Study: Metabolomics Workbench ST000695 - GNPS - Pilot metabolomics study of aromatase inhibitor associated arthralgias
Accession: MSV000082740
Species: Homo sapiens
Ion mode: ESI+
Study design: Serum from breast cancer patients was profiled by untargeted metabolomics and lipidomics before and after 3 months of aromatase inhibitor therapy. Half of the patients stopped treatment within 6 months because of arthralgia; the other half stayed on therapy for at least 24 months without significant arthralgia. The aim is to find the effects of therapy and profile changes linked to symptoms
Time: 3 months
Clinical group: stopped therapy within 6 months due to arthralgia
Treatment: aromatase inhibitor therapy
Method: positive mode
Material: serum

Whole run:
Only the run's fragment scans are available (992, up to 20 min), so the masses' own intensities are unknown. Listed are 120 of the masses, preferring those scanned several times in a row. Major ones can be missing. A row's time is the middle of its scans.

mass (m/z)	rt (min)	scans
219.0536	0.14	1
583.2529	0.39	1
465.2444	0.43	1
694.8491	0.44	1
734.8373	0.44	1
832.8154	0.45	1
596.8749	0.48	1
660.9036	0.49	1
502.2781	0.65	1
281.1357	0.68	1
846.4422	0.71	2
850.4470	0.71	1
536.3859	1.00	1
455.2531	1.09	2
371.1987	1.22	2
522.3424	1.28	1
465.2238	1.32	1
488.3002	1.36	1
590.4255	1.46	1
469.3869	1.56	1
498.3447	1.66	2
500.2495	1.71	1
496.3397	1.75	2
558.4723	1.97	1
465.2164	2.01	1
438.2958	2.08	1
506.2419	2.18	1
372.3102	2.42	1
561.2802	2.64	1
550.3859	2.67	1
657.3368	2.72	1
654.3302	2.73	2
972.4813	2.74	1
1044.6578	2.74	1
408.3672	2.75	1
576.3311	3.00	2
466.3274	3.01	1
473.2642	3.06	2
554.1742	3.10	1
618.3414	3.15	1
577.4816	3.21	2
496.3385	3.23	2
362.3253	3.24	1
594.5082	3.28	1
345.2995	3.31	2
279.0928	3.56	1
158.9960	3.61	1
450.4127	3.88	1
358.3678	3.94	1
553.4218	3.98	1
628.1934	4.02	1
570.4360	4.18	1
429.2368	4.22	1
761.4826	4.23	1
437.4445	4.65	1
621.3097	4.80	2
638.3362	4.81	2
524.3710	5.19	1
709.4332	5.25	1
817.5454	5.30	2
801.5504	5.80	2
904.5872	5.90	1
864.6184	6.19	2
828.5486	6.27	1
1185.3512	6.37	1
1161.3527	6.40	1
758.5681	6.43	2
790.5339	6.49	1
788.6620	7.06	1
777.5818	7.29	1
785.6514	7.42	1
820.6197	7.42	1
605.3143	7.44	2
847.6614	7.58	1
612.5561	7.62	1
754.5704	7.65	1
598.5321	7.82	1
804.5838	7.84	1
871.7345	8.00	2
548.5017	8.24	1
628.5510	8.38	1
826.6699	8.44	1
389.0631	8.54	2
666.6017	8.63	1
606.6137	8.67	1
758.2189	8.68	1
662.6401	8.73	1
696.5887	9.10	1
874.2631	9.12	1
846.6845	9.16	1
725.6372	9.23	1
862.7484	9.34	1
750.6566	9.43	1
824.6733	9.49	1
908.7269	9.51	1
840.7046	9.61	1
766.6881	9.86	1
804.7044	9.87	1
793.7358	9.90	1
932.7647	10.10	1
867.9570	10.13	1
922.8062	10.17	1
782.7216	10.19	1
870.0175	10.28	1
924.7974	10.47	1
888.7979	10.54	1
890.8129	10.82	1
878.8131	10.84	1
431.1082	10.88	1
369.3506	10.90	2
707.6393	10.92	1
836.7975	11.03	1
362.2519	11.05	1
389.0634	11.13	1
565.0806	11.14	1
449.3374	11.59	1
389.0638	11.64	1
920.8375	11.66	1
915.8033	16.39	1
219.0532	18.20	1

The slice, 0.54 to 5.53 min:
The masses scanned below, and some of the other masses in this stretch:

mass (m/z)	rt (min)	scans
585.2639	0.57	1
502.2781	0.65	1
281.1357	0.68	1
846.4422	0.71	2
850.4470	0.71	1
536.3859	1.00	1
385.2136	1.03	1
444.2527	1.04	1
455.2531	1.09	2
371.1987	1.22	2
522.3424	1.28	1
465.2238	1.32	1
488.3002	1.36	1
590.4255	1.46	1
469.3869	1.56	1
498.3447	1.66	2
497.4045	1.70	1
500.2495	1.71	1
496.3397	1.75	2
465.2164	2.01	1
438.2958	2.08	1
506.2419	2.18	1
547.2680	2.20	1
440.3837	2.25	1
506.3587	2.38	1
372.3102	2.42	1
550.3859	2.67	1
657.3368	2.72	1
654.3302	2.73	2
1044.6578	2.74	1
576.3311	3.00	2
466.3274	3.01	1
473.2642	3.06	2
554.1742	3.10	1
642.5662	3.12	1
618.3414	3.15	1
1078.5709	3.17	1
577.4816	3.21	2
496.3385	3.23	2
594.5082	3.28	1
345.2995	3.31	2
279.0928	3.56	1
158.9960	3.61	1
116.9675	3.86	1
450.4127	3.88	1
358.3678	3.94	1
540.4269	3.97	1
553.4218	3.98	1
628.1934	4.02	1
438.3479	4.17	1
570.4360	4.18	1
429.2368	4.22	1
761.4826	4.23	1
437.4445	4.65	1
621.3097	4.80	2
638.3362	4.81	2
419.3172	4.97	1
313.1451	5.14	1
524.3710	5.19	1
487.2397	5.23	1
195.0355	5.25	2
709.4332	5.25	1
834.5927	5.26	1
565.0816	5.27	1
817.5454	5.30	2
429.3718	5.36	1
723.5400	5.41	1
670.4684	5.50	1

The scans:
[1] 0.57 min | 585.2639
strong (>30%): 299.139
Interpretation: Tentative composition C31H38N4NaO6+. Estimated probability 0.51.

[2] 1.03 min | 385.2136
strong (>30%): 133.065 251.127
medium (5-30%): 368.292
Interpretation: Ranked ion formulas (unconfirmed): C19H33N2O4S+, score 0.16. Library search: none.

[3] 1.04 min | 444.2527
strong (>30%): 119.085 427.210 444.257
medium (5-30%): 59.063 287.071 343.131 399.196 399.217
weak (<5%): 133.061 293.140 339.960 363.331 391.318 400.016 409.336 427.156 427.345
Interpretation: Losses from the precursor: C2H7N to 399.196. By mass alone: 119.085 C9H11+. No formula scored well. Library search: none.

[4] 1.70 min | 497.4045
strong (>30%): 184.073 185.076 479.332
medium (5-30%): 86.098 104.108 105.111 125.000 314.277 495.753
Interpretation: By mass alone: 104.108 C5H14NO+, 86.098 C5H12N+. No formula scored well. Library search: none.

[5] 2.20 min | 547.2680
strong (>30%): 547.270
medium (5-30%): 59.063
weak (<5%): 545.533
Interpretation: Tentative composition C25H45N2O7P2+. This ion alone may not settle the call.

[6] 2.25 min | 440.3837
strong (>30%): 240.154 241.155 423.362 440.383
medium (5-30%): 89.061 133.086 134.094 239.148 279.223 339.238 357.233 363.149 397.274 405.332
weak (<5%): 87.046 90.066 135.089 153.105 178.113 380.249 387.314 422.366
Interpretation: Tentative composition C23H52NO6+. The selected precursor is its M+2 isotope peak.

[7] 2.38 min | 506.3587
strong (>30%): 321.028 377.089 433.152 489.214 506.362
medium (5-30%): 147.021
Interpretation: Tentative composition C26H53NO6P+. Much of the strong signal is not assigned to this ion.

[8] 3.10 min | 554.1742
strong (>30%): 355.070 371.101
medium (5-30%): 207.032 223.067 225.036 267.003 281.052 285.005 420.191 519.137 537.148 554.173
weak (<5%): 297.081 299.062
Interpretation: Losses from the precursor: NH3 to 537.148, H2O + NH3 to 519.137. No formula scored well. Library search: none.

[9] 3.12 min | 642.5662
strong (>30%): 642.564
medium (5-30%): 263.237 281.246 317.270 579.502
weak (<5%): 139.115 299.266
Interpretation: Tentative composition C38H76NO6+. Estimated probability 0.62.
Chance of each structure for C38H72O6 [M+NH4]+:
7% 4,7-di(decanoyloxy)octyl decanoate, CCCCCCCCCC(=O)OCCCC(CCC(C)OC(=O)CCCCCCCCC)OC(=O)CCCCCCCCC
4% octyl 9,10-di(hexanoyloxy)octadecanoate, CCCCCCCCOC(=O)CCCCCCCC(OC(=O)CCCCC)C(CCCCCCCC)OC(=O)CCCCC
89% none of these
Peak assignments:
m/z 263.237 C18H31O+
m/z 281.246 C18H33O2+
m/z 317.270 C18H37O4+
m/z 579.502 C36H67O5+
m/z 642.564 C38H76NO6+ (precursor)

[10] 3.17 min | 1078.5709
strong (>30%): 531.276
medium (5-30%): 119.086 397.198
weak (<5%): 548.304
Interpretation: Tentative composition C66H80NO12+. This ion alone may not settle the call. Much of the strong signal is not assigned to this ion.

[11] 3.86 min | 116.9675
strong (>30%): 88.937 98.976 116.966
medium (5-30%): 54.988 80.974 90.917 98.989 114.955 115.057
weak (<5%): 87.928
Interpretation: Reads as inorganic or metal-containing ion. Estimated probability 0.80.

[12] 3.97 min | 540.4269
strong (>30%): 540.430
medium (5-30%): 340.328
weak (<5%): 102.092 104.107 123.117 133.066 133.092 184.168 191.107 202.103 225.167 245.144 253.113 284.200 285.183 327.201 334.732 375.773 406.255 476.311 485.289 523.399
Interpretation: By mass alone: 123.117 C9H15+, 104.107 C5H14NO+, 102.092 C5H12NO+. No formula scored well. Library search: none.

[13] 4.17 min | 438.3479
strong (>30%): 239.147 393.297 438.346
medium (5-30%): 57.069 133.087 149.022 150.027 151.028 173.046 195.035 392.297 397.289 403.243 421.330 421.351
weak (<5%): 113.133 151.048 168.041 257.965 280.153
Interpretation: Tentative composition C26H46NO4+. The selected precursor is its M+2 isotope peak.

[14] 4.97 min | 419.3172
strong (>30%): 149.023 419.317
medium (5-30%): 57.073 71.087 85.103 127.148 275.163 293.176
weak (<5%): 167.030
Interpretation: Likely Diisononyl phthalate, CC(C)CCCCCCOC(=O)c1ccccc1C(=O)OCCCCCCC(C)C or a close isomer (C26H42O4, [M+H]+). Estimated probability 0.76. Likely class: Benzene and substituted derivatives.
Peak assignments:
m/z 71.087 C5H11+
m/z 127.148 C9H19+
m/z 149.023 C8H5O3+
m/z 275.163 C17H23O3+
m/z 293.176 C17H25O4+
m/z 419.317 C26H43O4+ (precursor)

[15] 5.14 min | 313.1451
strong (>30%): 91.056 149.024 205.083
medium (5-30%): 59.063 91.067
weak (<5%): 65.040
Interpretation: Tentative composition C19H21O4+. A better scan would help confirm this.

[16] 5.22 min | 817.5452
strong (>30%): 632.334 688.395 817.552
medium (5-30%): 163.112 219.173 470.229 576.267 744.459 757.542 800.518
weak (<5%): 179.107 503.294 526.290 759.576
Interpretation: Tentative composition C48H73N4O7+. A better scan would help confirm this. Estimated probability 0.71.
Peak assignments:
m/z 163.112 C11H15O+
m/z 179.107 C11H15O2+
m/z 503.294 C31H39N2O4+
m/z 526.290 C29H40N3O6+
m/z 576.267 C32H38N3O7+
m/z 632.334 C36H46N3O7+
m/z 688.395 C40H54N3O7+
m/z 744.459 C44H62N3O7+
m/z 800.518 C48H70N3O7+
m/z 817.552 C48H73N4O7+ (precursor)

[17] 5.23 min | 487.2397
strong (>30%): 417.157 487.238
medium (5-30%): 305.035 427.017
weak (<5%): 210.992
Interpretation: C24H41O6P2+; most likely C24H40O6P2 as [M+H]+. No structure assigned. Estimated probability 0.76.
Chance of each structure for C24H40O6P2 [M+H]+:
20% CC(C)(C)COP1OCC2(CO1)COP(Oc1ccc(C(C)(C)C)cc1C(C)(C)C)OC2 (in silico)
80% none of these
Peak assignments:
m/z 210.992 C5H9O5P2+
m/z 305.035 C11H15O6P2+
m/z 417.157 C19H31O6P2+
m/z 487.238 C24H41O6P2+ (precursor)

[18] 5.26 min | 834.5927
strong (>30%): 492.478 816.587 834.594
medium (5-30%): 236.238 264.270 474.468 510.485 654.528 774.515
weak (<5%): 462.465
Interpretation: Tentatively the lipid Hex2Cer 32:1;O2 (C44H83NO13, [M+H]+). Estimated probability 0.57.
Peak assignments:
m/z 236.238 C16H30N+
m/z 264.270 C18H34N+
m/z 462.465 C31H60NO+
m/z 474.468 C32H60NO+
m/z 492.478 C32H62NO2+
m/z 510.485 C32H64NO3+
m/z 654.528 C38H72NO7+
m/z 816.587 C44H82NO12+
m/z 834.594 C44H84NO13+ (precursor)

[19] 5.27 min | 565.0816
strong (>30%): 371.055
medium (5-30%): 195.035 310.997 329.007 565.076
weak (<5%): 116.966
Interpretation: Ranked ion formulas (unconfirmed): C16H27N2O16P2+, score 0.27. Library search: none.

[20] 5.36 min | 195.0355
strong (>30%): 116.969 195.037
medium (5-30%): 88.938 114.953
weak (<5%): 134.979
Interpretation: Reads as inorganic or metal-containing ion. Estimated probability 0.80.

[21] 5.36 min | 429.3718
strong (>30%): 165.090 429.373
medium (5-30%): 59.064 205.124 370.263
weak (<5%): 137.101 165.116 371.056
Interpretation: The ion is C29H49O2+. A better scan would help confirm this. Estimated probability 0.94.
Peak assignments:
m/z 165.090 C10H13O2+
m/z 429.373 C29H49O2+ (precursor)

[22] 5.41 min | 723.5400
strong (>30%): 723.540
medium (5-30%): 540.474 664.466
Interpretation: Tentatively the lipid SM 34:2;O2 (C39H77N2O6P, [M+Na]+). Estimated probability 0.56.
Peak assignments:
m/z 664.466 C36H68NNaO6P+
m/z 723.540 C39H77N2NaO6P+ (precursor)

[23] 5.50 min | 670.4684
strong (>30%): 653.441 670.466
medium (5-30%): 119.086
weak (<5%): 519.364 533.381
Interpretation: C40H64NO7+; most likely C40H60O7 as [M+NH4]+. No structure assigned. Estimated probability 0.79.
Peak assignments:
m/z 119.086 C9H11+
m/z 519.364 C31H51O6+
m/z 533.381 C32H53O6+
m/z 653.441 C40H61O7+
m/z 670.466 C40H64NO7+ (precursor)

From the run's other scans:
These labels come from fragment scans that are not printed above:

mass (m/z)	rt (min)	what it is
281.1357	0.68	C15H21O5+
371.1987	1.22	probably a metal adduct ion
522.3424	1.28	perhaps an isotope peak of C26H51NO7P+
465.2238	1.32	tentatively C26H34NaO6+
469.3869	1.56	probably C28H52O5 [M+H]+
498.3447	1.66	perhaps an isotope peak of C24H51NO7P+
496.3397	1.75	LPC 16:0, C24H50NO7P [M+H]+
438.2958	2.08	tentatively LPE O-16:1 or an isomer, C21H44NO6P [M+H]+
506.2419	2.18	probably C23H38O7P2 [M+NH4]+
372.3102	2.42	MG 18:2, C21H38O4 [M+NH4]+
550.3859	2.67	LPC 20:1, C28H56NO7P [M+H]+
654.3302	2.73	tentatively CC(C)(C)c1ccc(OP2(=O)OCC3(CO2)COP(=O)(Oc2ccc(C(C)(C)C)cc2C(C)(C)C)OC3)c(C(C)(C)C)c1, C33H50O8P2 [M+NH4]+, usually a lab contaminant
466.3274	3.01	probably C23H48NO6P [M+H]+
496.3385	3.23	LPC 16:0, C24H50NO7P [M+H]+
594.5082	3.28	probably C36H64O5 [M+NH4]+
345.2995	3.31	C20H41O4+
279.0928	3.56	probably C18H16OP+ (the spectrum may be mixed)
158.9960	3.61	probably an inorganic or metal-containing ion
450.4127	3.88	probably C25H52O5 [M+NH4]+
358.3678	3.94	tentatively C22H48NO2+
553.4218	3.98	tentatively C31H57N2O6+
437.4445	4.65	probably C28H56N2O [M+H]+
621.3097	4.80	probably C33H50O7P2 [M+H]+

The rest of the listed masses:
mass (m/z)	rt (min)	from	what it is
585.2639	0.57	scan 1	tentatively C31H38N4NaO6+
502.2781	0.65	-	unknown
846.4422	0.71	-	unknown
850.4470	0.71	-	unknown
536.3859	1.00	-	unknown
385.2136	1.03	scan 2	unknown
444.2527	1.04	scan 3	unknown
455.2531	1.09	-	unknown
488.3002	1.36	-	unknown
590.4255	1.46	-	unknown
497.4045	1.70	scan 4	unknown
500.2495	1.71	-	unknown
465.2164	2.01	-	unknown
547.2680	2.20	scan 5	tentatively C25H45N2O7P2+
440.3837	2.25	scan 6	perhaps an isotope peak of C23H52NO6+
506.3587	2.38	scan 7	tentatively C26H53NO6P+ (the spectrum may be mixed)
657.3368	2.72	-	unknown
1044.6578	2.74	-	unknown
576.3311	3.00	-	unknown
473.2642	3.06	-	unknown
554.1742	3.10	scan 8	unknown
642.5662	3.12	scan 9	tentatively C38H76NO6+
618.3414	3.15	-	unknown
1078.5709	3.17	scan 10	tentatively C66H80NO12+ (the spectrum may be mixed)
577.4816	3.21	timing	probably [M+H]+ of the molecule that gives 594.5082 (C36H64O5)
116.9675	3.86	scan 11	probably an inorganic or metal-containing ion
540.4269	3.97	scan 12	unknown
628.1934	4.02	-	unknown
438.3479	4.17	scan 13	perhaps an isotope peak of C26H46NO4+
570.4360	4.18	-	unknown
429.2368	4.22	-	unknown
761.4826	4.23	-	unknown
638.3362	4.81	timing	probably [M+NH4]+ of the molecule that gives 621.3097 (C33H50O7P2)
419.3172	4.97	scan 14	likely Diisononyl phthalate or an isomer, C26H42O4 [M+H]+, usually a lab contaminant
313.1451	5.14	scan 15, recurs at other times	tentatively C19H21O4+ (perhaps background, or a peak's tail)
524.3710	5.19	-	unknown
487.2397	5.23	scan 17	probably C24H40O6P2 [M+H]+
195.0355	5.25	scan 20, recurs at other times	probably an inorganic or metal-containing ion (perhaps background, or a peak's tail)
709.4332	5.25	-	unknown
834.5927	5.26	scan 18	tentatively Hex2Cer 32:1;O2, C44H83NO13 [M+H]+
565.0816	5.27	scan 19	unknown
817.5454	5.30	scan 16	tentatively C48H73N4O7+
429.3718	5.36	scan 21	probably C29H49O2+
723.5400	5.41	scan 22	tentatively SM 34:2;O2, C39H77N2O6P [M+Na]+
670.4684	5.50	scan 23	probably C40H60O7 [M+NH4]+

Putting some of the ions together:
- At 3.28 min, 2 masses probably come from one molecule, C36H64O5: 594.5082 [M+NH4]+ and 577.4816 [M+H]+.
- At 4.80 min, 2 masses probably come from one molecule, C33H50O7P2: 621.3097 [M+H]+ and 638.3362 [M+NH4]+.